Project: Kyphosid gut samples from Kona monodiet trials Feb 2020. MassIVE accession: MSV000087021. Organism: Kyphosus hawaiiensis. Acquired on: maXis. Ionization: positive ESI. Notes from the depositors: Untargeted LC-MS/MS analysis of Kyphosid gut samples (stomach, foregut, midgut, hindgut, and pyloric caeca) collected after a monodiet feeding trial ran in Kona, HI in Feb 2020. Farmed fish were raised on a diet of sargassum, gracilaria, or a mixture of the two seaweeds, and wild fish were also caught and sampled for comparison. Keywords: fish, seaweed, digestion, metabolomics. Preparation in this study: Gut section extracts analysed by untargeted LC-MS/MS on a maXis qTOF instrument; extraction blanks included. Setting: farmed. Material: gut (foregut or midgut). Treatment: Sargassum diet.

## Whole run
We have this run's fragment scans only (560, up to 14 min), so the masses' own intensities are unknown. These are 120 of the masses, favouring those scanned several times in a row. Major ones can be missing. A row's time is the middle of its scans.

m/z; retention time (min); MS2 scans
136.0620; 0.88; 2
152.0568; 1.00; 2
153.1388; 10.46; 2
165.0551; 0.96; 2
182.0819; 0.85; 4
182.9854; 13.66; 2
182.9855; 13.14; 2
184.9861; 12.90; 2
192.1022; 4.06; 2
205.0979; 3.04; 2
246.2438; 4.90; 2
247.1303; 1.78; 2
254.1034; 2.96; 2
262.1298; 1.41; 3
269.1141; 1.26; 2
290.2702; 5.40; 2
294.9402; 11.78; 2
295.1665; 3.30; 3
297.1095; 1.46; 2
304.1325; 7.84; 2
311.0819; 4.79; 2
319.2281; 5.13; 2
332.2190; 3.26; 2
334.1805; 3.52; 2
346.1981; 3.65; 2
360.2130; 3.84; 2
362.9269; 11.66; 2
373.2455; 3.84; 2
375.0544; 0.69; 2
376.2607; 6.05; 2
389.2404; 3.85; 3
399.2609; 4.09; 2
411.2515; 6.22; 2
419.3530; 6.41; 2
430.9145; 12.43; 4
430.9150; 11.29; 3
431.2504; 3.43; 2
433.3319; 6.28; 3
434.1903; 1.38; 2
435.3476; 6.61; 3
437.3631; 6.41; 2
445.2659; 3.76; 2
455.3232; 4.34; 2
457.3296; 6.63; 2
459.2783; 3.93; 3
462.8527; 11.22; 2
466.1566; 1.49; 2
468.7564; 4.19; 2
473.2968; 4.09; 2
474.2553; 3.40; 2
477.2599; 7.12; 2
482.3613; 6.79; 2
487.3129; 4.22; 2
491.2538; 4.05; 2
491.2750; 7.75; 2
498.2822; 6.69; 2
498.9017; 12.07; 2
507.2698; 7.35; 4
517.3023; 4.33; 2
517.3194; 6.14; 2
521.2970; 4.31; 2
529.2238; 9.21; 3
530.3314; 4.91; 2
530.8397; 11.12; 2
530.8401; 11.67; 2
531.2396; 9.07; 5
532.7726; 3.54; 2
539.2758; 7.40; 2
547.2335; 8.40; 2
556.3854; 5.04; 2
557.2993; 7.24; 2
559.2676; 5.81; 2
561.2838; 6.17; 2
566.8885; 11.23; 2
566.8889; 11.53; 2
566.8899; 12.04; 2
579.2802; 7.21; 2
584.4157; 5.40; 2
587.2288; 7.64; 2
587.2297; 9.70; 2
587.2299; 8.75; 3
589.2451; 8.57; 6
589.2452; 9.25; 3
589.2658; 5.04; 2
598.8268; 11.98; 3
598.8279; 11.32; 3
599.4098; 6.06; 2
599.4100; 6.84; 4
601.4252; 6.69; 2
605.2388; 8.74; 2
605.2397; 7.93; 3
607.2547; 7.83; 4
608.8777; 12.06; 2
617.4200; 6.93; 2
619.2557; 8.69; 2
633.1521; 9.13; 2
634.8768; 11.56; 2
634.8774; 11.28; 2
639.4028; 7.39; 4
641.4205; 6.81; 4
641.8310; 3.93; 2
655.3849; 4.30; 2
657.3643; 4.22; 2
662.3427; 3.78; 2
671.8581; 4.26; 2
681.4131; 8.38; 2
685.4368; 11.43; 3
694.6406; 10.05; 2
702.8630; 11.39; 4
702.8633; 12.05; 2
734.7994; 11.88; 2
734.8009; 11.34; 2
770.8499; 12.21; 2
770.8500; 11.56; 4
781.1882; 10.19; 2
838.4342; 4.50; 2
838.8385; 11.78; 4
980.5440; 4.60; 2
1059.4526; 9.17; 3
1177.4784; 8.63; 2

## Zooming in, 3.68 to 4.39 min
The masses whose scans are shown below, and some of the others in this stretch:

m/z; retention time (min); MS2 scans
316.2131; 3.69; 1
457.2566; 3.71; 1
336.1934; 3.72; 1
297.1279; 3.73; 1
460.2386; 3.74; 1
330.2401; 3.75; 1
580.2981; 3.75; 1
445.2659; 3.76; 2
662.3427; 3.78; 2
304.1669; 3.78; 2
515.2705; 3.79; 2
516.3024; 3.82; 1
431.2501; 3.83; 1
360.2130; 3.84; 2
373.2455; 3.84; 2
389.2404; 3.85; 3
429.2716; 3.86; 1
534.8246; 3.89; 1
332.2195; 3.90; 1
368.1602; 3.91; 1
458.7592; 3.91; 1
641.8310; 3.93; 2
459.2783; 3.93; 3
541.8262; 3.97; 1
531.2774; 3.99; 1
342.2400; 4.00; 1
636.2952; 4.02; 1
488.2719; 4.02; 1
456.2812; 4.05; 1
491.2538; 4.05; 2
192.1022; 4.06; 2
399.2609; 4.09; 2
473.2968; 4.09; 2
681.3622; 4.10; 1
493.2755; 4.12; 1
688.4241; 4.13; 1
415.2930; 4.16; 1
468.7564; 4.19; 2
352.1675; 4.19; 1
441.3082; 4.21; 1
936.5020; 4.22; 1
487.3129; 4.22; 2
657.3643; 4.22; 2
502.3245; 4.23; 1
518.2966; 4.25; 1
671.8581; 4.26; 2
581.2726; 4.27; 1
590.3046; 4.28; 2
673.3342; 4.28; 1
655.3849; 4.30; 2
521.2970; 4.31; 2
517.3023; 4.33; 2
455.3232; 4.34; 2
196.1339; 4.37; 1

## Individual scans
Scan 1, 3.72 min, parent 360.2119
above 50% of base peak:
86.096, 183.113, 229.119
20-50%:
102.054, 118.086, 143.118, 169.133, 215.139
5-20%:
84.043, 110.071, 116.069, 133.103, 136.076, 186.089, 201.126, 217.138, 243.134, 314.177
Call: Likely formula C16H29N3O6 ([M+H]+, ion C16H30N3O6+). Estimated probability 0.86.
Peaks:
- 84.043: C4H6NO+
- 86.096: C5H12N+
- 102.054: C4H8NO2+
- 110.071: C5H8N3+
- 118.086: C5H12NO2+
- 136.076: C8H10NO+
- 143.118: C7H15N2O+
- 169.133: C9H17N2O+
- 183.113: C9H15N2O2+
- 201.126: C14H17O+
- 215.139: C10H19N2O3+
- 229.119: C10H17N2O4+
- 243.134: C11H19N2O4+

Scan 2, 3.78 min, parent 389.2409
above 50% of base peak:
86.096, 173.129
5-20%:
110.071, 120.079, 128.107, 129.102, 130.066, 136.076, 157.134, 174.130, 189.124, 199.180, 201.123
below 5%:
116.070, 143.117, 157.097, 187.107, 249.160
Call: Likely formula C17H32N4O6 ([M+H]+, ion C17H33N4O6+). Estimated probability 0.90. Class: Polypeptides.
Peaks:
- 86.096: C5H12N+
- 110.071: C5H8N3+
- 116.070: C5H10NO2+
- 128.107: C7H14NO+
- 129.102: C6H13N2O+
- 136.076: C8H10NO+
- 157.097: C7H13N2O2+
- 157.134: C8H17N2O+
- 173.129: C8H17N2O2+
- 187.107: C8H15N2O3+
- 189.124: C8H17N2O3+
- 199.180: C11H23N2O+
- 201.123: C9H17N2O3+
- 249.160: C14H21N2O2+
Ranked candidates for C17H32N4O6 [M+H]+:
- CC(C)CC(NC(=O)C(N)CO)C(=O)NC(CC(C)C)C(=O)NCC(=O)O (in silico): 12%
- CCC(C)C(NC(=O)C(N)CO)C(=O)NC(CC(C)C)C(=O)NCC(=O)O (in silico): 3%
- other: 85%

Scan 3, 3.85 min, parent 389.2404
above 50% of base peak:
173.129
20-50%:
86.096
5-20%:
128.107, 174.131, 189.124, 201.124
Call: Likely formula C17H32N4O6 ([M+H]+, ion C17H33N4O6+). Estimated probability 0.97. Class: Polypeptides.
Peaks:
- 86.096: C5H12N+
- 128.107: C7H14NO+
- 173.129: C8H17N2O2+
- 189.124: C8H17N2O3+
Ranked candidates for C17H32N4O6 [M+H]+:
- CC(C)CC(NC(=O)C(N)CO)C(=O)NC(CC(C)C)C(=O)NCC(=O)O (in silico): 12%
- CCC(C)C(NC(=O)C(N)CO)C(=O)NC(CC(C)C)C(=O)NCC(=O)O (in silico): 3%
- other: 85%

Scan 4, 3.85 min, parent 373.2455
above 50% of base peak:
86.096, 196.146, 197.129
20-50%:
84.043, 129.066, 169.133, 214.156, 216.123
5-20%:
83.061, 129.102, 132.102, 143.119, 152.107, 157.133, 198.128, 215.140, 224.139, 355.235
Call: Likely formula C17H32N4O5 ([M+H]+, ion C17H33N4O5+). Estimated probability 0.97.
Peaks:
- 83.061: C4H7N2+
- 86.096: C5H12N+
- 129.066: C5H9N2O2+
- 129.102: C6H13N2O+
- 132.102: C6H14NO2+
- 152.107: C9H14NO+
- 157.133: C8H17N2O+
- 169.133: C9H17N2O+
- 197.129: C10H17N2O2+
- 198.128: C14H16N+
- 214.156: C10H20N3O2+
- 215.140: C10H19N2O3+
- 216.123: C10H18NO4+
- 224.139: C11H18N3O2+
- 355.235: C17H31N4O4+ (loss of H2O)
Ranked candidates for C17H32N4O5 [M+H]+:
- Gln-Ile-Leu, CCC(C)C(NC(=O)C(N)CCC(N)=O)C(=O)NC(CC(C)C)C(=O)O: 13%
- Gln-Leu-Leu, CC(C)CC(NC(=O)C(CC(C)C)NC(=O)C(N)CCC(N)=O)C(=O)O: 12%
- Gln-Leu-Ile, CCC(C)C(NC(=O)C(CC(C)C)NC(=O)C(N)CCC(N)=O)C(=O)O: 8%
- Gln-Ile-Ile, CCC(C)C(NC(=O)C(NC(=O)C(N)CCC(N)=O)C(C)CC)C(=O)O: 6%
- other: 61%

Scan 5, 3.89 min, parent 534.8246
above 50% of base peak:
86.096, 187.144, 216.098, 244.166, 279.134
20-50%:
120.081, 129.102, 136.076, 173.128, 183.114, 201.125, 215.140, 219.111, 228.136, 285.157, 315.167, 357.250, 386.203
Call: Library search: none. No formula scored well. Low-mass fragments fit 136.076 C8H10NO+, 120.081 C8H10N+, 86.096 C5H12N+.

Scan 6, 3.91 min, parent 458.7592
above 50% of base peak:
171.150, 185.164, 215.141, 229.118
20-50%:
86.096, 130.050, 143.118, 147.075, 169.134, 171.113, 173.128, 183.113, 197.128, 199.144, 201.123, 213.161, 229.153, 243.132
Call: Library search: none. No formula scored well. Low-mass fragments fit 169.134 C9H17N2O+, 143.118 C7H15N2O+, 130.050 C5H8NO3+, 86.096 C5H12N+.

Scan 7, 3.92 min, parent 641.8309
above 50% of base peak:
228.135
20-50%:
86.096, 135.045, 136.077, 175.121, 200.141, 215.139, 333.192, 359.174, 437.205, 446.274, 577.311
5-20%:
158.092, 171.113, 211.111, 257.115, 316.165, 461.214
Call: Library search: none. No formula scored well. Low-mass fragments fit 158.092 C6H12N3O2+, 86.096 C5H12N+.

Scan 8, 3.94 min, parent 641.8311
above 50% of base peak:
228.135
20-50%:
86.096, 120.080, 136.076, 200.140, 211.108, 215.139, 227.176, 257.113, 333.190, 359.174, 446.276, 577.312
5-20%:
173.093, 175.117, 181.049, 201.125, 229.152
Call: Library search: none. No formula scored well. Low-mass fragments fit 120.080 C8H10N+, 86.096 C5H12N+.

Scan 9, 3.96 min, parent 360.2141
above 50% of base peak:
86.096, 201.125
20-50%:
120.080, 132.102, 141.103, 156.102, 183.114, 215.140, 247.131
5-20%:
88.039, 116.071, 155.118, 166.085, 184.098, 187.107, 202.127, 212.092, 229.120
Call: Likely formula C16H29N3O6 ([M+H]+, ion C16H30N3O6+). Estimated probability 0.92. Class: Polypeptides.
Peaks:
- 86.096: C5H12N+
- 88.039: C3H6NO2+
- 116.071: C5H10NO2+
- 120.080: C8H10N+
- 132.102: C6H14NO2+
- 141.103: C7H13N2O+
- 155.118: C8H15N2O+
- 156.102: C8H14NO2+
- 166.085: C9H12NO2+
- 187.107: C8H15N2O3+
- 212.092: C10H14NO4+
- 215.140: C10H19N2O3+
- 229.120: C13H15N3O+•
Ranked candidates for C16H29N3O6 [M+H]+:
- Asp-Ile-Ile, CCC(C)C(NC(=O)C(NC(=O)C(N)CC(=O)O)C(C)CC)C(=O)O: 11%
- Asp-Leu-Ile, CCC(C)C(NC(=O)C(CC(C)C)NC(=O)C(N)CC(=O)O)C(=O)O: 8%
- Asp-Leu-Leu, CC(C)CC(NC(=O)C(CC(C)C)NC(=O)C(N)CC(=O)O)C(=O)O: 7%
- Asp-Ile-Leu, CCC(C)C(NC(=O)C(N)CC(=O)O)C(=O)NC(CC(C)C)C(=O)O: 7%
- other: 67%

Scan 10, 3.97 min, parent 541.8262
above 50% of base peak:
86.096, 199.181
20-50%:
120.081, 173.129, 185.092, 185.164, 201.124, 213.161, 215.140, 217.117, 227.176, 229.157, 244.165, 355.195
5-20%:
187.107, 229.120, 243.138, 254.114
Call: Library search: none. No formula scored well. Low-mass fragments fit 120.081 C8H10N+, 86.096 C5H12N+.

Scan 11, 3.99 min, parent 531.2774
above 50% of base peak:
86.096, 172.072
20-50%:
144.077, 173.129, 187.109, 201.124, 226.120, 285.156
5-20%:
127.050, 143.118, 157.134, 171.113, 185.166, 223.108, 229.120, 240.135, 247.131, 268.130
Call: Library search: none. No formula scored well. Low-mass fragments fit 157.134 C8H17N2O+, 143.118 C7H15N2O+, 127.050 C5H7N2O2+, 86.096 C5H12N+.

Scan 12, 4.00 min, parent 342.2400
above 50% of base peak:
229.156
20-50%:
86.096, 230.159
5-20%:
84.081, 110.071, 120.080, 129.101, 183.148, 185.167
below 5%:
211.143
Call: [M+H]+ of C17H31N3O4: diprotin A, CCC(C)C(N)C(=O)N1CCCC1C(=O)NC(C(=O)O)C(C)CC, or an isomer much like it. Estimated probability 0.93. Class: Carboxylic acids and derivatives.
Peaks:
- 84.081: C5H10N+
- 86.096: C5H12N+
- 110.071: C5H8N3+
- 120.080: C8H10N+
- 129.101: C6H13N2O+
- 211.143: C11H19N2O2+
- 229.156: C14H19N3+•
Ranked candidates for C17H31N3O4 [M+H]+:
- diprotin A, CCC(C)C(N)C(=O)N1CCCC1C(=O)NC(C(=O)O)C(C)CC: 14%
- Leu-Pro-Ile, CCC(C)C(NC(=O)C1CCCN1C(=O)C(N)CC(C)C)C(=O)O: 4%
- Ile-Pro-Leu, CCC(C)C(N)C(=O)N1CCCC1C(=O)NC(CC(C)C)C(=O)O: 4%
- other: 78%

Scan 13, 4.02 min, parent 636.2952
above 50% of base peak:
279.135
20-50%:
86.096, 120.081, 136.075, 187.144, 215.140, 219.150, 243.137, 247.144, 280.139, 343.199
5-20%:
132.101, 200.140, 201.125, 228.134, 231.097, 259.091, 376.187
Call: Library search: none. No formula scored well. Low-mass fragments fit 120.081 C8H10N+, 86.096 C5H12N+.

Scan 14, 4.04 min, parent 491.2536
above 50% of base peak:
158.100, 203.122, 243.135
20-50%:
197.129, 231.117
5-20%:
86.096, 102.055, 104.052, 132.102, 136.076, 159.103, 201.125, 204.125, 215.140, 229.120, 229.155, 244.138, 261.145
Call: Likely formula C21H38N4O7S ([M+H]+, ion C21H39N4O7S+). Estimated probability 0.98. Class: Carboxylic acids and derivatives.
Peaks:
- 86.096: C5H12N+
- 102.055: C4H8NO2+
- 104.052: C4H10NS+
- 132.102: C6H14NO2+
- 136.076: C8H10NO+
- 158.100: C8H16NS+
- 197.129: C10H17N2O2+
- 203.122: C9H19N2OS+
- 229.155: C11H21N2O3+
- 243.135: C11H19N2O4+
- 261.145: C11H21N2O5+

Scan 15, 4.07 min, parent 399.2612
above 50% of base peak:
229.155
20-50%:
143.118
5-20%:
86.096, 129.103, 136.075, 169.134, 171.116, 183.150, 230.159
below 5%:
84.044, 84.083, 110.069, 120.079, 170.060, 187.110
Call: Likely formula C19H34N4O5 ([M+H]+, ion C19H35N4O5+). Estimated probability 0.97. Class: Polypeptides.
Peaks:
- 84.044: C4H6NO+
- 86.096: C5H12N+
- 129.103: C6H13N2O+
- 136.075: C8H10NO+
- 143.118: C7H15N2O+
- 169.134: C9H17N2O+
- 170.060: C11H8NO+
- 171.116: C13H15+
- 183.150: C10H19N2O+
- 229.155: C11H21N2O3+

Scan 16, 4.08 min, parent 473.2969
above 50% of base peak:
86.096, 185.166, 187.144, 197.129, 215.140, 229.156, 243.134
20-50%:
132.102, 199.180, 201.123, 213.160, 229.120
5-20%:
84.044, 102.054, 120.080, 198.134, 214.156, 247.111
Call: Composition C22H41N4O7+; not identified further. Estimated probability 0.99.
Peaks:
- 84.044: C4H6NO+
- 86.096: C5H12N+
- 102.054: C4H8NO2+
- 120.080: C8H10N+
- 132.102: C6H14NO2+
- 185.166: C10H21N2O+
- 187.144: C9H19N2O2+
- 197.129: C10H17N2O2+
- 199.180: C11H23N2O+
- 201.123: C9H17N2O3+
- 213.160: C11H21N2O2+
- 215.140: C13H17N3+•
- 229.120: C13H15N3O+•
- 229.156: C14H19N3+•
- 243.134: C11H19N2O4+
- 247.111: C18H15O+

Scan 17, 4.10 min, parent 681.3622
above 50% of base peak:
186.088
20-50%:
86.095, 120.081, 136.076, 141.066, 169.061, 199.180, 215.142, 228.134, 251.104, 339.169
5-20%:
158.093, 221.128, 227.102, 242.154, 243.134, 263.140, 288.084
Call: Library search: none. No formula scored well. Low-mass fragments fit 136.076 C8H10NO+, 120.081 C8H10N+.

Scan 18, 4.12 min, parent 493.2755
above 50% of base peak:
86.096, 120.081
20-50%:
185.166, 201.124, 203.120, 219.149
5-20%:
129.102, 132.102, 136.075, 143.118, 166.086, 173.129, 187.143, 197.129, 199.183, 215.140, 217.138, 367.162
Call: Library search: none. No formula scored well. Low-mass fragments fit 120.081 C8H10N+, 86.096 C5H12N+.

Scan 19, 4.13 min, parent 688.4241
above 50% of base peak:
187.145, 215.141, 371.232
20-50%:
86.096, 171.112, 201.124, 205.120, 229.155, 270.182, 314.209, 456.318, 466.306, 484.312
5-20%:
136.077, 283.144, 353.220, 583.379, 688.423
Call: Likely formula C31H57N7O10 ([M+H]+, ion C31H58N7O10+). Estimated probability 0.94.
Peaks:
- 86.096: C5H12N+
- 171.112: C8H15N2O2+
- 201.124: C9H17N2O3+
- 205.120: C9H13N6+
- 215.141: C13H17N3+•
- 229.155: C11H21N2O3+
- 270.182: C13H24N3O3+
- 283.144: C17H19N2O2+
- 314.209: C16H24N7+
- 371.232: C22H31N2O3+
- 466.306: C28H40N3O3+
- 583.379: C28H51N6O7+
- 688.423: precursor

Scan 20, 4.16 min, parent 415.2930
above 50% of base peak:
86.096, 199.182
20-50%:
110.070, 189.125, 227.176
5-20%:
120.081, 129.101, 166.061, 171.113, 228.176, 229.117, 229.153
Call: Likely formula C20H38N4O5 ([M+H]+, ion C20H39N4O5+). Estimated probability 0.95. Class: Polypeptides.
Peaks:
- 86.096: C5H12N+
- 110.070: C5H8N3+
- 120.081: C8H10N+
- 166.061: C7H8N3O2+
- 171.113: C8H15N2O2+
- 189.125: C11H15N3+•
- 227.176: C12H23N2O2+
- 229.117: C10H17N2O4+
- 229.153: C11H21N2O3+

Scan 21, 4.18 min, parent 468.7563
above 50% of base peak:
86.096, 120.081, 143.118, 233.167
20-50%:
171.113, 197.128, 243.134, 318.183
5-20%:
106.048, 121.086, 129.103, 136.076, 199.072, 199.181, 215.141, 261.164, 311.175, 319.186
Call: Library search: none. No formula scored well. Low-mass fragments fit 136.076 C8H10NO+, 120.081 C8H10N+, 86.096 C5H12N+.

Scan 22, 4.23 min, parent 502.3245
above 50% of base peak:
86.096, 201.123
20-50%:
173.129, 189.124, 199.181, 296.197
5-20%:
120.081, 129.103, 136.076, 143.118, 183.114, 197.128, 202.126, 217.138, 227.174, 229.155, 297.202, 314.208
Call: Likely formula C23H43N5O7 ([M+H]+, ion C23H44N5O7+). Estimated probability 0.97.
Peaks:
- 86.096: C5H12N+
- 120.081: C8H10N+
- 129.103: C6H13N2O+
- 136.076: C8H10NO+
- 143.118: C7H15N2O+
- 173.129: C8H17N2O2+
- 189.124: C8H17N2O3+
- 197.128: C10H17N2O2+
- 199.181: C11H23N2O+
- 201.123: C9H17N2O3+
- 227.174: C12H23N2O2+
- 229.155: C11H21N2O3+
- 296.197: C15H26N3O3+
- 314.208: C15H28N3O4+

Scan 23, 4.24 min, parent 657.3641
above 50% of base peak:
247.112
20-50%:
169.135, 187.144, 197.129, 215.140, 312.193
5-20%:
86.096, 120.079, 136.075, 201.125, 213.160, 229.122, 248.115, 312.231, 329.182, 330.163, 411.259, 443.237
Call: Tentative composition C30H53N6O8S+. Estimated probability 0.74.
Peaks:
- 86.096: C5H12N+
- 136.075: C8H10NO+
- 187.144: C9H19N2O2+
- 213.160: C11H21N2O2+
- 215.140: C13H17N3+•
- 312.231: C21H30NO+
- 329.182: C14H25N4O5+
- 411.259: C20H35N4O5+

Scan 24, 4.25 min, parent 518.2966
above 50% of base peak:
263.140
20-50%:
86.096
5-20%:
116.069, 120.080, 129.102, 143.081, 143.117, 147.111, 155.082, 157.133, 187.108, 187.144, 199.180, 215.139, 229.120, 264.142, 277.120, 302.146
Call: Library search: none. No formula scored well. Low-mass fragments fit 143.081 C6H11N2O2+, 120.080 C8H10N+, 86.096 C5H12N+.

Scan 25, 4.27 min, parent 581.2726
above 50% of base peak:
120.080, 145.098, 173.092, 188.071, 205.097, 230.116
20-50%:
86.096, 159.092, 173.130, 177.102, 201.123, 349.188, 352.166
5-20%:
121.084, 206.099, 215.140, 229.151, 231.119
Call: Likely formula C29H36N6O7 ([M+H]+, ion C29H37N6O7+). Estimated probability 0.95.
Peaks:
- 86.096: C5H12N+
- 120.080: C8H10N+
- 145.098: C6H13N2O2+
- 159.092: C10H11N2+
- 173.092: C7H13N2O3+
- 177.102: C10H13N2O+
- 188.071: C11H10NO2+
- 201.123: C9H17N2O3+
- 205.097: C11H13N2O2+
- 352.166: C20H22N3O3+
Ranked candidates for C29H36N6O7 [M+H]+:
- CC(NC(=O)C(N)C(C)O)C(=O)NCC(=O)NC(Cc1ccccc1)C(=O)NC(Cc1c[nH]c2ccccc12)C(=O)O (in silico): 14%
- other: 86%

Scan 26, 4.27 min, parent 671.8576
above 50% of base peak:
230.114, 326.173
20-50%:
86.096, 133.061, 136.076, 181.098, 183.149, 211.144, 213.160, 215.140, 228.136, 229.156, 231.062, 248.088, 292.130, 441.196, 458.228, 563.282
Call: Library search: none. No formula scored well. Low-mass fragments fit 136.076 C8H10NO+, 86.096 C5H12N+.

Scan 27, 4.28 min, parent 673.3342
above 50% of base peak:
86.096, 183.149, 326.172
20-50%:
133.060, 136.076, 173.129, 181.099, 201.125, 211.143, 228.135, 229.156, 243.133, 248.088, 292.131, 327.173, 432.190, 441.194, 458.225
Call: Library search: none. No formula scored well. Low-mass fragments fit 136.076 C8H10NO+, 86.096 C5H12N+.

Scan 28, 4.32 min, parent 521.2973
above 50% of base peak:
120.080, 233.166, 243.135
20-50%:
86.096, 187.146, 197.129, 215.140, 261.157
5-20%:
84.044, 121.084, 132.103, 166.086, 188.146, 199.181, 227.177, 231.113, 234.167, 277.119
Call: Likely formula C26H40N4O7 ([M+H]+, ion C26H41N4O7+). Estimated probability 0.97.
Peaks:
- 84.044: C4H6NO+
- 86.096: C5H12N+
- 120.080: C8H10N+
- 166.086: C9H12NO2+
- 197.129: C10H17N2O2+
- 199.181: C11H23N2O+
- 215.140: C10H19N2O3+
- 231.113: C13H15N2O2+
- 243.135: C11H19N2O4+
- 277.119: C14H17N2O4+

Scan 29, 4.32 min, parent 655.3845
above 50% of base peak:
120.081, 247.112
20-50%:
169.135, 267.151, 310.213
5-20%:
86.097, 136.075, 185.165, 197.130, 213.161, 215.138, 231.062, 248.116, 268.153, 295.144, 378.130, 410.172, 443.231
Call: Tentative composition C31H55N6O7S+. Estimated probability 0.73.
Peaks:
- 86.097: C5H12N+
- 120.081: C8H10N+
- 136.075: C8H10NO+
- 185.165: C10H21N2O+
- 213.161: C11H21N2O2+
- 215.138: C10H19N2O3+
- 310.213: C16H28N3O3+
- 378.130: C17H20N3O7+
- 410.172: C14H28N5O7S+
- 443.231: C20H35N4O5S+

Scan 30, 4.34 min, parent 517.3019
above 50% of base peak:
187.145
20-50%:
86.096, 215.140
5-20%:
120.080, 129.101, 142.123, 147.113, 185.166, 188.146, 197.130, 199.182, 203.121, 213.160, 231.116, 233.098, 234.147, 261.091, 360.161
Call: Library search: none. No formula scored well. Low-mass fragments fit 120.080 C8H10N+, 86.096 C5H12N+.

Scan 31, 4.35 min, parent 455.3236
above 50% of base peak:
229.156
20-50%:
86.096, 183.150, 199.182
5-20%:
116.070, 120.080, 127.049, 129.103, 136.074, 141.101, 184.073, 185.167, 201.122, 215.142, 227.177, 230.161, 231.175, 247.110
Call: Likely formula C23H42N4O5 ([M+H]+, ion C23H43N4O5+). Estimated probability 0.97. Class: Polypeptides.
Peaks:
- 86.096: C5H12N+
- 120.080: C8H10N+
- 136.074: C6H8N4+•
- 141.101: C7H13N2O+
- 201.122: C9H17N2O3+
- 229.156: C11H21N2O3+
- 231.175: C16H23O+

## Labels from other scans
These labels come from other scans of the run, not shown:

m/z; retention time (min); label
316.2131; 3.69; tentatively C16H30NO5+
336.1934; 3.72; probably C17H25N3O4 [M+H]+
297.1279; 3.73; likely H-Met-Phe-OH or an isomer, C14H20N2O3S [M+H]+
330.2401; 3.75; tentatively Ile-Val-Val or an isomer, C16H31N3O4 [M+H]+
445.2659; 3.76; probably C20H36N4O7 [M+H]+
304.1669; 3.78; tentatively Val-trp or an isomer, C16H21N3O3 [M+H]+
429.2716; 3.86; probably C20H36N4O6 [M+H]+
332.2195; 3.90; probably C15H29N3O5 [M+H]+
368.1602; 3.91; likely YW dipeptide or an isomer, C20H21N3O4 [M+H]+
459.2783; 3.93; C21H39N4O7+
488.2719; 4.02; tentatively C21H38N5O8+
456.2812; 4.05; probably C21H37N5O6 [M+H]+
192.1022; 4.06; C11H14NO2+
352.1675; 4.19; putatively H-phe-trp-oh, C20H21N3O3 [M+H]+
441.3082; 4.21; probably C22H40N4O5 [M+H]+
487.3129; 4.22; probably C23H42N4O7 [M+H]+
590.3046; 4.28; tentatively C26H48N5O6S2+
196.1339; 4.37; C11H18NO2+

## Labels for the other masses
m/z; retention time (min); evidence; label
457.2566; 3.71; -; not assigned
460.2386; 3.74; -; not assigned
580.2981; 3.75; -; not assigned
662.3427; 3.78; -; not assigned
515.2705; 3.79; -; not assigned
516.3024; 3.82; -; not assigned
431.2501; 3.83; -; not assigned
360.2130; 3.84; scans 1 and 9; probably C16H29N3O6 [M+H]+
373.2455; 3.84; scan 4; probably C17H32N4O5 [M+H]+
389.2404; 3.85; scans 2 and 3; probably C17H32N4O6 [M+H]+
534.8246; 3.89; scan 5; not assigned
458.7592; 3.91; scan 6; not assigned
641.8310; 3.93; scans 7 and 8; not assigned
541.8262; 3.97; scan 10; not assigned
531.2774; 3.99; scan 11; not assigned
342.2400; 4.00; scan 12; diprotin A or an isomer, C17H31N3O4 [M+H]+
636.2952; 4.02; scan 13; not assigned
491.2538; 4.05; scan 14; probably C21H38N4O7S [M+H]+
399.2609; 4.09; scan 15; probably C19H34N4O5 [M+H]+
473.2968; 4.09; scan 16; C22H41N4O7+
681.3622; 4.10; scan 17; not assigned
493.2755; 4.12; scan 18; not assigned
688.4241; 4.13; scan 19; probably C31H57N7O10 [M+H]+
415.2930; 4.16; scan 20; probably C20H38N4O5 [M+H]+
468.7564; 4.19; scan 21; not assigned
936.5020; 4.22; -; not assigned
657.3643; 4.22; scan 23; tentatively C30H53N6O8S+
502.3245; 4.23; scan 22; probably C23H43N5O7 [M+H]+
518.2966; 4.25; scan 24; not assigned
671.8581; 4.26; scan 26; not assigned
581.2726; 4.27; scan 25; probably C29H36N6O7 [M+H]+
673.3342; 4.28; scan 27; not assigned
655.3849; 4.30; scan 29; tentatively C31H55N6O7S+
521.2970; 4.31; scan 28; probably C26H40N4O7 [M+H]+
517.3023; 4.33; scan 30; not assigned
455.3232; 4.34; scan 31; probably C23H42N4O5 [M+H]+